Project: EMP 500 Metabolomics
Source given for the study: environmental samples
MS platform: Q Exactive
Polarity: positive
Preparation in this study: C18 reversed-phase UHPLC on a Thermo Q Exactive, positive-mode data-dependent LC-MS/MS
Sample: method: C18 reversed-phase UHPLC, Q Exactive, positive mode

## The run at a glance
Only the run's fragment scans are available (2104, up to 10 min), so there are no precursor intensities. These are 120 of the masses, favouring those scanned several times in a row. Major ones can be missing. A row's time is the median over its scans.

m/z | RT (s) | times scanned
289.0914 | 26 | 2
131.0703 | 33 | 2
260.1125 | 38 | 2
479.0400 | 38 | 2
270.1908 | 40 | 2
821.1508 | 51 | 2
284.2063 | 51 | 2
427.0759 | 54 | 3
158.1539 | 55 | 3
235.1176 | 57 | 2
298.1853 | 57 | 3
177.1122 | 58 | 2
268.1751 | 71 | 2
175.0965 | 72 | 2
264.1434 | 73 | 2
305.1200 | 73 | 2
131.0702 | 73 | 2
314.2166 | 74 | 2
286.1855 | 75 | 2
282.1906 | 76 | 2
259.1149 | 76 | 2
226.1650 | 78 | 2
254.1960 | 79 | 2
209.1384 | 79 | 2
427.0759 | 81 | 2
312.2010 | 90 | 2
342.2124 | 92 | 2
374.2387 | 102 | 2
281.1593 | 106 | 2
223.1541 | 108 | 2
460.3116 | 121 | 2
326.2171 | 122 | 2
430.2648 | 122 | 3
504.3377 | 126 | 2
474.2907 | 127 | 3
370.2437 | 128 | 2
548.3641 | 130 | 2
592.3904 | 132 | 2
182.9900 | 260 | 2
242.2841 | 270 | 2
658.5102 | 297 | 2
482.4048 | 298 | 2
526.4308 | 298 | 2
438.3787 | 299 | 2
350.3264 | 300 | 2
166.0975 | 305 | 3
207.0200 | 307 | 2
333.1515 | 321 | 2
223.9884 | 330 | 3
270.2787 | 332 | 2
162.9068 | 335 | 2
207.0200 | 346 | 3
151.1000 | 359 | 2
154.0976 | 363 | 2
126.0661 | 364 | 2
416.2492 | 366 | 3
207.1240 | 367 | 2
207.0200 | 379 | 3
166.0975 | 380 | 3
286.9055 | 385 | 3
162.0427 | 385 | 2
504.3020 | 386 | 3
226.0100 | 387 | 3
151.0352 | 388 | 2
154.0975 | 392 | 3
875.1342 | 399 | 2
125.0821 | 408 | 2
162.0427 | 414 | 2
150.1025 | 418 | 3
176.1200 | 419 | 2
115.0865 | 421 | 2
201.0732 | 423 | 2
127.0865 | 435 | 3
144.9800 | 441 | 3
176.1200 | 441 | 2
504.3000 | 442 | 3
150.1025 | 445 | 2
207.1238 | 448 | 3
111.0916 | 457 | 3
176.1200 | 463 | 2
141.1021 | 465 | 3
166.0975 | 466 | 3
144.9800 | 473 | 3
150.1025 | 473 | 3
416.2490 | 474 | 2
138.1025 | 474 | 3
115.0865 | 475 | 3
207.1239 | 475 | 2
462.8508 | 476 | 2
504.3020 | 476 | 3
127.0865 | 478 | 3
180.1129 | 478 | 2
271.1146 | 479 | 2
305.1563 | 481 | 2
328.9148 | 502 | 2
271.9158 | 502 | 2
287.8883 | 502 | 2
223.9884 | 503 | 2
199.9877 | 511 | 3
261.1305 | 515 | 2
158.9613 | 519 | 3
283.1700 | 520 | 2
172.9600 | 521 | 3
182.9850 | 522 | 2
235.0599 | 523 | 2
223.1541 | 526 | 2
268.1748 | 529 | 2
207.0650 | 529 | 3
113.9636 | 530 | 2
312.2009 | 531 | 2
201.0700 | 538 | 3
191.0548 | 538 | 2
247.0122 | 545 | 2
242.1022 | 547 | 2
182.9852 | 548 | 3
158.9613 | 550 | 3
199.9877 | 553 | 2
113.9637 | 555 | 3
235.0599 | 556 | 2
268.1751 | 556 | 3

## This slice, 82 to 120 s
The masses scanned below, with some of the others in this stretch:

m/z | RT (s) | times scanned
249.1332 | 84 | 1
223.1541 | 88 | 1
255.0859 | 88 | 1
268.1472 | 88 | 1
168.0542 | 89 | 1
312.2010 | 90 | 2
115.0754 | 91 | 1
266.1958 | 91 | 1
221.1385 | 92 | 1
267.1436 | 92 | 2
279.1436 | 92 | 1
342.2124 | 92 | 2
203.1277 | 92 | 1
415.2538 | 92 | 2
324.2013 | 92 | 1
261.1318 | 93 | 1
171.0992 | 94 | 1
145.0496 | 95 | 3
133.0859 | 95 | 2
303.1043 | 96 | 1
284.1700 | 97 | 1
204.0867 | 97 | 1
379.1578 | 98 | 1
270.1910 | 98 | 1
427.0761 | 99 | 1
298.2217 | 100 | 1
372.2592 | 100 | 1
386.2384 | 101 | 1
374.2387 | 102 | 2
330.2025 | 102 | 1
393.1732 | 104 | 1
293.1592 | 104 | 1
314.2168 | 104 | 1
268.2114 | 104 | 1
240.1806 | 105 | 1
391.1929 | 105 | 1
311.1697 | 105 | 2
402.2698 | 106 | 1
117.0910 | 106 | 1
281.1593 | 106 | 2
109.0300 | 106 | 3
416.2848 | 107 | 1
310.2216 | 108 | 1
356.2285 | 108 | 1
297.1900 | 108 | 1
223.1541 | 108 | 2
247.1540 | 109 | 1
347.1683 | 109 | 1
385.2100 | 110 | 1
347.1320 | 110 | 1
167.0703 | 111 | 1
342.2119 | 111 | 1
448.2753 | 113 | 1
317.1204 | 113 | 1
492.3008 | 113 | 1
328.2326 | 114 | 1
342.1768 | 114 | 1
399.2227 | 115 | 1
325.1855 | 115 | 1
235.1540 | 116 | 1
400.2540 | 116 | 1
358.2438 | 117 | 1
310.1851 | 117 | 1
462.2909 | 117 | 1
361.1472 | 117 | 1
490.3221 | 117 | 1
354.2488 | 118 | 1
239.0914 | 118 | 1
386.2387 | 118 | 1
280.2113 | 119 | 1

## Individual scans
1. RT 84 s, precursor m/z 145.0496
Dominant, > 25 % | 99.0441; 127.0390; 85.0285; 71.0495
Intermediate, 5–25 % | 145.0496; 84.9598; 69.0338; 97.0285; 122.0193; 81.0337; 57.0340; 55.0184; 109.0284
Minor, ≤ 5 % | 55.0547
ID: Level 3: related to the [M+H-H2O]+ ion of Monomethyl glutaric acid, COC(=O)CCCC(=O)O, with +O (+15.9949 Da). (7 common, 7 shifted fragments) Ion formula C6H9O4+. Suggests an extra oxygen (hydroxylated or oxidized form). The scaffold is a hypothesis.
Peak assignments: 55.0184: C3H3O+ (loss of C3H6O3) | 55.0547: C4H7+ (loss of C2H2O4) | 57.0340: C3H5O+ (loss of C3H4O3) | 69.0338: C4H5O+ (loss of C2H4O3) | 71.0495: C4H7O+ (loss of C2H2O3) | 81.0337: C5H5O+ (loss of CH2O2 + H2O) | 85.0285: C4H5O2+ (loss of C2H4O2) | 97.0285: C5H5O2+ (loss of CH4O2) | 99.0441: C5H7O2+ (loss of CH2O2) | 127.0390: C6H7O3+ (loss of H2O) | 145.0496: C6H9O4+ (precursor)

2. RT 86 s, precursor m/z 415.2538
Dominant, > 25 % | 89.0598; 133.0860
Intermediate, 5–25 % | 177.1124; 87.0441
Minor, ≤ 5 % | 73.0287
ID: Tentative: Nonaethylene glycol (C18H38O10, [M+H]+), OCCOCCOCCOCCOCCOCCOCCOCCOCCO, or a close isomer.
Peak assignments: 87.0441: C4H7O2+ | 89.0598: C4H9O2+ | 177.1124: C8H17O4+

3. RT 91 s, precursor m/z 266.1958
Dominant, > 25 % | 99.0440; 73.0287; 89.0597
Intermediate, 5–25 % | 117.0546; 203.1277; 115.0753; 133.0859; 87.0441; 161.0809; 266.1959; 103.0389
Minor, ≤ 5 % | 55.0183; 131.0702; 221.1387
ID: Best ion formula, uncertain: C12H28NO5+. Estimated probability 0.69.
Peak assignments: 55.0183: C3H3O+ | 73.0287: C3H5O2+ | 87.0441: C4H7O2+ | 89.0597: C4H9O2+ | 99.0440: C5H7O2+ | 103.0389: C4H7O3+ | 115.0753: C6H11O2+ | 117.0546: C5H9O3+ | 131.0702: C6H11O3+ | 203.1277: C10H19O4+ | 221.1387: C10H21O5+ (loss of C2H7N) | 266.1959: C12H28NO5+ (precursor)

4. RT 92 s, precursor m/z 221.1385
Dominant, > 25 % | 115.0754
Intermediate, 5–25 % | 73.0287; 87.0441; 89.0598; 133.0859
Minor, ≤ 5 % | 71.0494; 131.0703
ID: C10H21O5+; most likely C10H20O5 as [M+H]+. No structure assigned. Estimated probability 0.90.
Candidates for C10H20O5 [M+H]+, with the chance of each: 4-[2-[2-(2-hydroxyethoxy)ethoxy]ethoxy]butan-2-one, CC(=O)CCOCCOCCOCCO, p=0.46 | 2-[2-[2-(2-ethenoxyethoxy)ethoxy]ethoxy]ethanol, C=COCCOCCOCCOCCO, p=0.09 | other, p=0.45
Peak assignments: 71.0494: C4H7O+ | 73.0287: C3H5O2+ | 87.0441: C4H7O2+ | 89.0598: C4H9O2+ | 115.0754: C6H11O2+ | 131.0703: C6H11O3+ (loss of C4H10O2)

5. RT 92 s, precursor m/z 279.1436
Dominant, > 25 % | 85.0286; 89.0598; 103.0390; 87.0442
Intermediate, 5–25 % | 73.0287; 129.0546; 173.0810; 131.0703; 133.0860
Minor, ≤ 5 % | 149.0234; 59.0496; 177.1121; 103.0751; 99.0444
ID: C12H23O7+; most likely C12H22O7 as [M+H]+. No structure assigned. Estimated probability 0.87.
Candidates for C12H22O7 [M+H]+, with the chance of each: OCCOCCOC=COC=COCCOCCO, p=0.11 | other, p=0.89
Peak assignments: 73.0287: C3H5O2+ | 85.0286: C4H5O2+ | 87.0442: C4H7O2+ | 89.0598: C4H9O2+ | 103.0390: C4H7O3+ | 129.0546: C6H9O3+ | 131.0703: C6H11O3+ | 149.0234: C8H5O3+ | 173.0810: C8H13O4+

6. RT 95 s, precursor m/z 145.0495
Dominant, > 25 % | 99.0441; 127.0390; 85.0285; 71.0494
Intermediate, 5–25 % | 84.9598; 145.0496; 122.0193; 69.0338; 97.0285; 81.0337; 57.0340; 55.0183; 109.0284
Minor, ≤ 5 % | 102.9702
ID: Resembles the [M+H-H2O]+ spectrum of Monomethyl glutaric acid (COC(=O)CCCC(=O)O, m/z 129.0546); the precursor differs by +O. 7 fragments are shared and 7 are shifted. Ion formula C6H9O4+. Probably an extra oxygen (hydroxylated or oxidized form); the site is not known. The scaffold is a hypothesis.
Peak assignments: 55.0183: C3H3O+ (loss of C3H6O3) | 57.0340: C3H5O+ (loss of C3H4O3) | 69.0338: C4H5O+ (loss of C2H4O3) | 71.0494: C4H7O+ (loss of C2H2O3) | 81.0337: C5H5O+ (loss of CH2O2 + H2O) | 85.0285: C4H5O2+ (loss of C2H4O2) | 97.0285: C5H5O2+ (loss of CH4O2) | 99.0441: C5H7O2+ (loss of CH2O2) | 127.0390: C6H7O3+ (loss of H2O) | 145.0496: C6H9O4+ (precursor)

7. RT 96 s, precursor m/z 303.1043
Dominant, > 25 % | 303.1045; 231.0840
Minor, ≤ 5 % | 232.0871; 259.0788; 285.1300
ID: C11H20NaO8+; most likely C11H20O8 as [M+Na]+. No structure assigned. Estimated probability 0.77.
Peak assignments: 231.0840: C8H16NaO6+ (loss of C3H4O2) | 303.1045: C11H20NaO8+ (precursor)

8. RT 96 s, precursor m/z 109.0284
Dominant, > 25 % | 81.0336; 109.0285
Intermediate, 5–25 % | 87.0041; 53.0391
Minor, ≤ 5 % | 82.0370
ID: The ion is C6H5O2+. Estimated probability 1.00.
Candidates, with the chance of each: 1,4-benzoquinone, O=C1C=CC(=O)C=C1 as [M+H]+, p=0.27 | 5-Hydroxymethyl-2-furancarboxaldehyde, O=Cc1ccc(CO)o1 as [M+H-H2O]+, p=0.10 | 1,2-Benzoquinone, O=C1C=CC=CC1=O as [M+H]+, p=0.06 | other, p=0.57
Peak assignments: 53.0391: C4H5+ (loss of C2O2) | 81.0336: C5H5O+ (loss of CO) | 109.0285: C6H5O2+ (precursor)

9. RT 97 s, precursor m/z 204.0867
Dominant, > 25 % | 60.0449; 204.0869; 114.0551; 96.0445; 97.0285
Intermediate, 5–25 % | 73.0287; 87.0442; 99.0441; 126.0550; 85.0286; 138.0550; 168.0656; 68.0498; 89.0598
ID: The ion is C8H14NO5+. Estimated probability 1.00.
Peak assignments: 60.0449: C2H6NO+ | 68.0498: C4H6N+ | 73.0287: C3H5O2+ | 85.0286: C4H5O2+ | 87.0442: C4H7O2+ | 89.0598: C4H9O2+ | 96.0445: C5H6NO+ | 97.0285: C5H5O2+ | 99.0441: C5H7O2+ | 114.0551: C5H8NO2+ (loss of C3H6O3) | 126.0550: C6H8NO2+ (loss of C2H6O3) | 138.0550: C7H8NO2+ | 168.0656: C8H10NO3+ (loss of 2 H2O) | 204.0869: C8H14NO5+ (precursor)

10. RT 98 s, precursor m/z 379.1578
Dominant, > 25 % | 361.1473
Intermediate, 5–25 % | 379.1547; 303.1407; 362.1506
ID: Best ion formula, uncertain: C14H28NaO10+. Estimated probability 0.68.
Peak assignments: 303.1407: C12H24NaO7+ (loss of C2H4O3) | 361.1473: C14H26NaO9+ (loss of H2O) | 379.1547: C14H28NaO10+ (precursor)

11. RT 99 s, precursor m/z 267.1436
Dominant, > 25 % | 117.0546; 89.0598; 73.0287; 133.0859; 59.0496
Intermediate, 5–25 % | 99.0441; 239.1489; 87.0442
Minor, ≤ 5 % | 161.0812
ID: Level 3: related to the [M+H]+ ion of 2,5,8,11,14-Pentaoxahexadecan-16-ol, COCCOCCOCCOCCOCCO, with +O -H2 (+13.9793 Da). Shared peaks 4, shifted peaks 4. Formula C11H22O7, [M+H]+. Suggests CH2 oxidized to a carbonyl. The formula is firmer than the structure.
Peak assignments: 59.0496: C3H7O+ | 73.0287: C3H5O2+ | 87.0442: C4H7O2+ | 89.0598: C4H9O2+ | 117.0546: C5H9O3+ | 161.0812: C7H13O4+

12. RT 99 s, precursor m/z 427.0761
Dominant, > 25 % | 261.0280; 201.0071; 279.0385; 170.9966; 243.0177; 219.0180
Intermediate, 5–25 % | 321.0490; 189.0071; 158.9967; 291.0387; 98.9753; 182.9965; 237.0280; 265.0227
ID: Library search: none. Tentative formulas, best first: C16H21NaO10P+, score 0.23; C11H25O13P2+, score 0.18; C12H19N4O11S+, score 0.10. Precursor loses C6H10O5 to 265.0227.

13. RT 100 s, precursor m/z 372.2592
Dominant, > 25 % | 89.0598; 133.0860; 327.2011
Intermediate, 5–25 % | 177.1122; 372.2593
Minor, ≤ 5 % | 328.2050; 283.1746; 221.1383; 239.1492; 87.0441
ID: C16H38NO8+; most likely C16H34O8 as [M+NH4]+. No structure assigned. Estimated probability 0.95.
Candidates for C16H34O8 [M+NH4]+, with the chance of each: CCOCCOCCOCCOCCOCCOCCOCCO, p=0.20 | other, p=0.80
Peak assignments: 89.0598: C4H9O2+ | 177.1122: C8H17O4+ | 283.1746: C12H27O7+ (loss of C4H11NO) | 327.2011: C14H31O8+ (loss of C2H7N) | 372.2593: C16H38NO8+ (precursor)

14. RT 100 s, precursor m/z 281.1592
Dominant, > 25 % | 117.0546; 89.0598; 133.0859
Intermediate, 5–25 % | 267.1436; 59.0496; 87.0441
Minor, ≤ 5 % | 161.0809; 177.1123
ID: Best ion formula, uncertain: C12H25O7+. Estimated probability 0.51.
Peak assignments: 59.0496: C3H7O+ | 87.0441: C4H7O2+ | 89.0598: C4H9O2+ | 117.0546: C5H9O3+ | 161.0809: C7H13O4+ | 177.1123: C8H17O4+ | 267.1436: C11H23O7+ (loss of CH2)

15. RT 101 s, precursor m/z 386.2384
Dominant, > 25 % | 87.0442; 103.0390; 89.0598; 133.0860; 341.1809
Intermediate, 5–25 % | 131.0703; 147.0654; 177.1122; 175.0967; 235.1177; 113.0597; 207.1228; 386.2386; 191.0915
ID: C16H36NO9+; most likely C16H32O9 as [M+NH4]+. No structure assigned. Estimated probability 0.96.
Candidates for C16H32O9 [M+NH4]+, with the chance of each: CCOC(=O)COCCOCCOCCOCCOCCOCCO, p=0.11 | OCCOCCOCCOC=COCCOCCOCCOCCO (in silico), p=0.03 | other, p=0.86
Peak assignments: 87.0442: C4H7O2+ | 89.0598: C4H9O2+ | 103.0390: C4H7O3+ | 113.0597: C6H9O2+ | 131.0703: C6H11O3+ | 147.0654: C6H11O4+ | 175.0967: C8H15O4+ | 177.1122: C8H17O4+ | 191.0915: C8H15O5+ | 207.1228: C9H19O5+ | 341.1809: C14H29O9+ (loss of C2H7N) | 386.2386: C16H36NO9+ (precursor)

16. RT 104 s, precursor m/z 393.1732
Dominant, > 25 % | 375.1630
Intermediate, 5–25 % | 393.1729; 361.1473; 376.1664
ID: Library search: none. Tentative formulas, best first: C15H30NaO10+, score 0.58; C21H29O5S+, score 0.27. Top candidate: [M+Na]+ of C15H30O10. Assuming C15H30NaO10+: fragment formulas: 375.1630 C15H28NaO9+, 361.1473 C14H26NaO9+. Precursor loses H2O to 375.1630, CH4O to 361.1473.

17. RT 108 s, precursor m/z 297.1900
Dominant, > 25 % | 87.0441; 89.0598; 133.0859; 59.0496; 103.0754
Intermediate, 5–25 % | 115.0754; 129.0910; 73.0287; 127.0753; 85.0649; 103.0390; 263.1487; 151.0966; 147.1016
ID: Tentatively hexaethylene glycol monomethyl ether, COCCOCCOCCOCCOCCOCCO (C13H28O7, [M+H]+). Estimated probability 0.66. Class: Organooxygen compounds.
Candidates for C13H28O7 [M+H]+, with the chance of each: hexaethylene glycol monomethyl ether, COCCOCCOCCOCCOCCOCCO, p=0.66 | other, p=0.34
Peak assignments: 59.0496: C3H7O+ | 73.0287: C3H5O2+ | 85.0649: C5H9O+ | 87.0441: C4H7O2+ | 89.0598: C4H9O2+ | 103.0390: C4H7O3+ | 103.0754: C5H11O2+ | 115.0754: C6H11O2+ | 127.0753: C7H11O2+ | 129.0910: C7H13O2+ | 147.1016: C7H15O3+ | 151.0966: C6H15O4+ | 263.1487: C12H23O6+

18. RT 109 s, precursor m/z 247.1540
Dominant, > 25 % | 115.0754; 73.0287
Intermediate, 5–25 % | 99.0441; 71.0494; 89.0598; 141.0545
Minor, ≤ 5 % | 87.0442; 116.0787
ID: C12H23O5+; most likely C12H22O5 as [M+H]+. No structure assigned. Estimated probability 0.88.
Peak assignments: 71.0494: C4H7O+ | 73.0287: C3H5O2+ | 87.0442: C4H7O2+ | 89.0598: C4H9O2+ | 99.0441: C5H7O2+ | 115.0754: C6H11O2+

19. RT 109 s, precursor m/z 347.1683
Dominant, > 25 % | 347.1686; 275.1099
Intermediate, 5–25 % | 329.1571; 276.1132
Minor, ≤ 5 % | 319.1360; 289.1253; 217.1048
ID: Best ion formula, uncertain: C14H28NaO8+. This scan alone may not settle the call. Estimated probability 0.70.
Peak assignments: 217.1048: C8H18NaO5+ | 275.1099: C10H20NaO7+ (loss of C4H8O) | 289.1253: C11H22NaO7+ (loss of C3H6O) | 319.1360: C12H24NaO8+ (loss of C2H4) | 329.1571: C14H26NaO7+ (loss of H2O) | 347.1686: C14H28NaO8+ (precursor)

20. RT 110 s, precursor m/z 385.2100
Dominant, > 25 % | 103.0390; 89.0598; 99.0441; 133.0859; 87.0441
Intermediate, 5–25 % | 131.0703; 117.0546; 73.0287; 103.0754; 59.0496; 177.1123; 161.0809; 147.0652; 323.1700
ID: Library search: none. Formula: undetermined. Small ions: 131.0703 C6H11O3+, 117.0546 C5H9O3+, 103.0754 C5H11O2+, 103.0390 C4H7O3+, 99.0441 C5H7O2+, 89.0598 C4H9O2+, 87.0441 C4H7O2+, 73.0287 C3H5O2+, 59.0496 C3H7O+.

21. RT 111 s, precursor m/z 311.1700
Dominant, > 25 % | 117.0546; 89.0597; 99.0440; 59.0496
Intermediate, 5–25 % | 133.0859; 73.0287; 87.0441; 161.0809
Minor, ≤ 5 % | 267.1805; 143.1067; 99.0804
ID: C13H27O8+; most likely C13H26O8 as [M+H]+. No structure assigned. Estimated probability 0.96.
Candidates for C13H26O8 [M+H]+, with the chance of each: O=COCCOCCOCCOCCOCCOCCO, p=0.19 | other, p=0.81
Peak assignments: 59.0496: C3H7O+ | 73.0287: C3H5O2+ | 87.0441: C4H7O2+ | 89.0597: C4H9O2+ | 99.0440: C5H7O2+ | 117.0546: C5H9O3+ | 161.0809: C7H13O4+ | 267.1805: C12H27O6+ (loss of CO2)

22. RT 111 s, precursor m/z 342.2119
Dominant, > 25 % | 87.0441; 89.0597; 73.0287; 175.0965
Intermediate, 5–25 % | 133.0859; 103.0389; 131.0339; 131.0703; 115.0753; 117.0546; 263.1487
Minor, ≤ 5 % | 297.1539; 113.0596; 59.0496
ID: C14H32NO8+; most likely C14H28O8 as [M+NH4]+. No structure assigned. Estimated probability 0.96.
Candidates for C14H28O8 [M+NH4]+, with the chance of each: formylmethyl hexaethylene glycol, O=CCOCCOCCOCCOCCOCCOCCO, p=0.19 | O=C(O)CCCOCCOCCOCCOCCOCCO (in silico), p=0.04 | 1,4,7,10,13,16-hexaoxacycloicosane-18,19-diol, OC1COCCOCCOCCOCCOCCOCC1O, p=0.04 | other, p=0.73
Peak assignments: 73.0287: C3H5O2+ | 87.0441: C4H7O2+ | 89.0597: C4H9O2+ | 103.0389: C4H7O3+ | 113.0596: C6H9O2+ | 115.0753: C6H11O2+ | 117.0546: C5H9O3+ | 131.0339: C5H7O4+ | 131.0703: C6H11O3+ | 175.0965: C8H15O4+ | 263.1487: C12H23O6+ | 297.1539: C12H25O8+ (loss of C2H7N)

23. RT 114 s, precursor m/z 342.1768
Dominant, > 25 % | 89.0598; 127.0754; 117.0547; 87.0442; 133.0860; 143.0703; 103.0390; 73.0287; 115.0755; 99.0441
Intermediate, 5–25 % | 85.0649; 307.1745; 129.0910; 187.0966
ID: C13H28NO9+; most likely C13H24O9 as [M+NH4]+. No structure assigned. This scan alone may not settle the call. Estimated probability 0.81.
Candidates for C13H24O9 [M+NH4]+, with the chance of each: COC(=O)COCCOCCOCCOCCOCC(=O)O, p=0.13 | other, p=0.87
Peak assignments: 73.0287: C3H5O2+ | 85.0649: C5H9O+ | 87.0442: C4H7O2+ | 89.0598: C4H9O2+ | 99.0441: C5H7O2+ | 103.0390: C4H7O3+ | 115.0755: C6H11O2+ | 117.0547: C5H9O3+ | 127.0754: C7H11O2+ | 129.0910: C7H13O2+ | 143.0703: C7H11O3+ | 187.0966: C9H15O4+

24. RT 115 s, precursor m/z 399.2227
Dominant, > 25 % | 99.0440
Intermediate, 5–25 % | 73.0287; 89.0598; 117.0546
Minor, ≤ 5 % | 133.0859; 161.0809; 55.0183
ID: C17H35O10+; most likely C17H34O10 as [M+H]+. No structure assigned. Estimated probability 0.96. Class: Carboxylic acids and derivatives.
Candidates for C17H34O10 [M+H]+, with the chance of each: O=C(O)CCOCCOCCOCCOCCOCCOCCOCCO, p=0.12 | O=C(CCOCCOCCOCCOCCO)OCCOCCOCCO (in silico), p=0.06 | other, p=0.82
Peak assignments: 73.0287: C3H5O2+ | 89.0598: C4H9O2+ | 99.0440: C5H7O2+ | 117.0546: C5H9O3+ | 161.0809: C7H13O4+

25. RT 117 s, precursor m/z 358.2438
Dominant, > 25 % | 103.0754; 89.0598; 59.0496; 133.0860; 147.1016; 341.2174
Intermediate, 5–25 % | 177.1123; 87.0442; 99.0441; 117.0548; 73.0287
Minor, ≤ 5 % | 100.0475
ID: Likely COCCOCCOCCOCCOCCOCCOCCO (C15H32O8, [M+NH4]+). Estimated probability 0.74. Class: Organooxygen compounds.
Candidates for C15H32O8 [M+NH4]+, with the chance of each: COCCOCCOCCOCCOCCOCCOCCO, p=0.74 | other, p=0.26
Peak assignments: 59.0496: C3H7O+ | 73.0287: C3H5O2+ | 87.0442: C4H7O2+ | 89.0598: C4H9O2+ | 99.0441: C5H7O2+ | 103.0754: C5H11O2+ | 117.0548: C5H9O3+ | 147.1016: C7H15O3+ | 177.1123: C8H17O4+ | 341.2174: C15H33O8+ (loss of NH3)

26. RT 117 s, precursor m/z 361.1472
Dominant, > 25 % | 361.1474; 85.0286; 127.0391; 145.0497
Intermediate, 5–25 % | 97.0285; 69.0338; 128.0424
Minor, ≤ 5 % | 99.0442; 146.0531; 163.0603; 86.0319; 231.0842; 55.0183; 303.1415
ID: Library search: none. Tentative formulas, best first: C14H26NaO9+, score 0.38. Small ions: 145.0497 C6H9O4+, 127.0391 C6H7O3+, 99.0442 C5H7O2+, 97.0285 C5H5O2+, 85.0286 C4H5O2+, 69.0338 C4H5O+, 55.0183 C3H3O+.

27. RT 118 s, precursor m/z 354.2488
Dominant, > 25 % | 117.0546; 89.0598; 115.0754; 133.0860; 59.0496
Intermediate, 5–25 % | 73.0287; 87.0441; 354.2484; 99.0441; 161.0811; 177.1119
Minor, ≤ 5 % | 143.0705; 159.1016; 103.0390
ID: C16H36NO7+; most likely C16H32O7 as [M+NH4]+. No structure assigned. Estimated probability 0.86.
Peak assignments: 59.0496: C3H7O+ | 73.0287: C3H5O2+ | 87.0441: C4H7O2+ | 89.0598: C4H9O2+ | 99.0441: C5H7O2+ | 115.0754: C6H11O2+ | 117.0546: C5H9O3+ | 143.0705: C7H11O3+ | 161.0811: C7H13O4+ | 177.1119: C8H17O4+ | 354.2484: C16H36NO7+ (precursor)

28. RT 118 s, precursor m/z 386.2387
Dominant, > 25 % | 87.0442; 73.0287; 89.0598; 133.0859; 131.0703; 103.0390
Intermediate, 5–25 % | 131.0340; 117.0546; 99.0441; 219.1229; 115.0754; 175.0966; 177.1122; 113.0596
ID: C16H36NO9+; most likely C16H32O9 as [M+NH4]+. No structure assigned. Estimated probability 0.88.
Candidates for C16H32O9 [M+NH4]+, with the chance of each: COC(=O)CCOCCOCCOCCOCCOCCOCCO, p=0.09 | CCOC(=O)COCCOCCOCCOCCOCCOCCO, p=0.05 | other, p=0.86
Peak assignments: 73.0287: C3H5O2+ | 87.0442: C4H7O2+ | 89.0598: C4H9O2+ | 99.0441: C5H7O2+ | 103.0390: C4H7O3+ | 113.0596: C6H9O2+ | 115.0754: C6H11O2+ | 117.0546: C5H9O3+ | 131.0340: C5H7O4+ | 131.0703: C6H11O3+ | 175.0966: C8H15O4+ | 177.1122: C8H17O4+

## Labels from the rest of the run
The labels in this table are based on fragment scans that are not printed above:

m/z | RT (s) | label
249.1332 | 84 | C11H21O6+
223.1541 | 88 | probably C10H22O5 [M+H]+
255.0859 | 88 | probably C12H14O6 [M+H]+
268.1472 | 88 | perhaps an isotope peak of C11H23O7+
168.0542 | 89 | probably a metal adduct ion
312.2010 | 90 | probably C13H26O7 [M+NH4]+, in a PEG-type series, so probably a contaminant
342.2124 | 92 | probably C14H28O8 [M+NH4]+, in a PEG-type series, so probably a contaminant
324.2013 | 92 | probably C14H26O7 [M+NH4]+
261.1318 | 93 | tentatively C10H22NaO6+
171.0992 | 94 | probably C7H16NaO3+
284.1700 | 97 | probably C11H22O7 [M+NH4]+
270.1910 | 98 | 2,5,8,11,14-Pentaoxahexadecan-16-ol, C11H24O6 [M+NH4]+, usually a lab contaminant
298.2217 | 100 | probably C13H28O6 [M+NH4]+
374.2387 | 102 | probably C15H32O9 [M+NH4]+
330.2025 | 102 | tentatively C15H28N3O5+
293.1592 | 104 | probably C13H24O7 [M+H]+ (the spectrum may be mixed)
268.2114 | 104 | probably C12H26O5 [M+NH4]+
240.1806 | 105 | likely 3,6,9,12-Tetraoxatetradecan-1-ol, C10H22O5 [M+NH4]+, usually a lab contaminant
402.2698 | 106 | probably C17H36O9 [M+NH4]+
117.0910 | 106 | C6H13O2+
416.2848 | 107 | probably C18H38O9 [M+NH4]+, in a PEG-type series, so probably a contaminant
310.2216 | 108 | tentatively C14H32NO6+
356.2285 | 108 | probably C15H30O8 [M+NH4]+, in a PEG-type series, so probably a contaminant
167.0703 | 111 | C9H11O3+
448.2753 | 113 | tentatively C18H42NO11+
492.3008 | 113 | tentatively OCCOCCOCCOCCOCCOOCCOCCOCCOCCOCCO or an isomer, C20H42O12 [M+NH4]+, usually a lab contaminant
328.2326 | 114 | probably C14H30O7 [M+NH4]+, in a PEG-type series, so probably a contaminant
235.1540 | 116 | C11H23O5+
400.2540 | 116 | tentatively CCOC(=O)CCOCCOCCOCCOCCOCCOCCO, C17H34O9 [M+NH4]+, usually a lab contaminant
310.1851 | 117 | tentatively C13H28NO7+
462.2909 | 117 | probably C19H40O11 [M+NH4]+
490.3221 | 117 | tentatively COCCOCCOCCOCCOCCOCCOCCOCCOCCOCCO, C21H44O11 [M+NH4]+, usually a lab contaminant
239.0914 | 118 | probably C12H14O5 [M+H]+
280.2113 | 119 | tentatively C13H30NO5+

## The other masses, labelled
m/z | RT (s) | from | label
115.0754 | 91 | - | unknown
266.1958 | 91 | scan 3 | tentatively C12H28NO5+
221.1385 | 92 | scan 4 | probably C10H20O5 [M+H]+
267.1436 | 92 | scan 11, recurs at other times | probably C11H22O7 [M+H]+ (perhaps background, or a peak's tail)
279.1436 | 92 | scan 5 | probably C12H22O7 [M+H]+
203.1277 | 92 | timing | probably [M+H-H2O]+ of the molecule that gives 221.1385 (C10H20O5)
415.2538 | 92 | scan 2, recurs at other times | tentatively Nonaethylene glycol or an isomer, C18H38O10 [M+H]+, usually a lab contaminant (perhaps background, or a peak's tail)
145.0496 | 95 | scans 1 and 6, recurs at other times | C6H9O4+ (perhaps background, or a peak's tail)
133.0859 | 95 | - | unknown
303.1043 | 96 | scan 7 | probably C11H20O8 [M+Na]+
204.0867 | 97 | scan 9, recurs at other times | C8H14NO5+ (perhaps background, or a peak's tail)
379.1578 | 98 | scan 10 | tentatively C14H28NaO10+
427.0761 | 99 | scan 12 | unknown
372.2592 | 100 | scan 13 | probably C16H34O8 [M+NH4]+, in a PEG-type series, so probably a contaminant
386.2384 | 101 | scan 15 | probably C16H32O9 [M+NH4]+, in a PEG-type series, so probably a contaminant
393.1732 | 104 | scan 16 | unknown
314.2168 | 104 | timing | probably [M+NH4]+ of the molecule that gives 297.1900 (tentatively hexaethylene glycol monomethyl ether), usually a lab contaminant
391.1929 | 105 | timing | probably [M+Na]+ of the molecule that gives 386.2384 (C16H32O9), in a PEG-type series, so probably a contaminant
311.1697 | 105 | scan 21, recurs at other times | probably C13H26O8 [M+H]+ (perhaps background, or a peak's tail)
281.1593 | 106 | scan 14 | tentatively C12H25O7+, in a PEG-type series, so probably a contaminant
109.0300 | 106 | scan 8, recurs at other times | C6H5O2+ (perhaps background, or a peak's tail)
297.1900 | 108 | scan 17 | tentatively hexaethylene glycol monomethyl ether, C13H28O7 [M+H]+, usually a lab contaminant
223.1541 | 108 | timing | probably [M+H]+ of the molecule that gives 240.1806 (likely 3,6,9,12-Tetraoxatetradecan-1-ol), usually a lab contaminant
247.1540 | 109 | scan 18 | probably C12H22O5 [M+H]+
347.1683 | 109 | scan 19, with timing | probably [M+Na]+ of the molecule that gives 342.2119 (C14H28O8), in a PEG-type series, so probably a contaminant
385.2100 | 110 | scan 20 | unknown
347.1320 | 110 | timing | probably [M+Na]+ of the molecule that gives 342.1768 (C13H24O9)
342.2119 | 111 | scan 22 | probably C14H28O8 [M+NH4]+, in a PEG-type series, so probably a contaminant
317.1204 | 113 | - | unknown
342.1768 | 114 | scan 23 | probably C13H24O9 [M+NH4]+
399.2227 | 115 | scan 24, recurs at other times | probably C17H34O10 [M+H]+ (perhaps background, or a peak's tail)
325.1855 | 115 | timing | probably [M+H]+ of the molecule that gives 342.2119 (C14H28O8), in a PEG-type series, so probably a contaminant
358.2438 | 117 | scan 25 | likely COCCOCCOCCOCCOCCOCCOCCO, C15H32O8 [M+NH4]+, usually a lab contaminant
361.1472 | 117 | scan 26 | unknown
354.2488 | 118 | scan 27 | probably C16H32O7 [M+NH4]+
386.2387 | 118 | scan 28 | probably C16H32O9 [M+NH4]+, in a PEG-type series, so probably a contaminant

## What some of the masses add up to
- At 92 s, 2 masses probably come from one molecule, C10H20O5: 221.1385 [M+H]+ and 203.1277 [M+H-H2O]+.
- At 101 s, 2 masses probably come from one molecule, C16H32O9, in a PEG-type series, so probably a contaminant: 386.2384 [M+NH4]+ and 391.1929 [M+Na]+.
- At 105 s, 2 masses probably come from one molecule, likely 3,6,9,12-Tetraoxatetradecan-1-ol (C10H22O5), usually a lab contaminant: 240.1806 [M+NH4]+ and 223.1541 [M+H]+.
- At 108 s, 2 masses probably come from one molecule, tentatively hexaethylene glycol monomethyl ether (C13H28O7), usually a lab contaminant: 297.1900 [M+H]+ and 314.2168 [M+NH4]+.
- At 111 s, 3 masses probably come from one molecule, C14H28O8, in a PEG-type series, so probably a contaminant: 342.2119 [M+NH4]+, 325.1855 [M+H]+ and 347.1683 [M+Na]+.
- At 114 s, 2 masses probably come from one molecule, C13H24O9: 342.1768 [M+NH4]+ and 347.1320 [M+Na]+.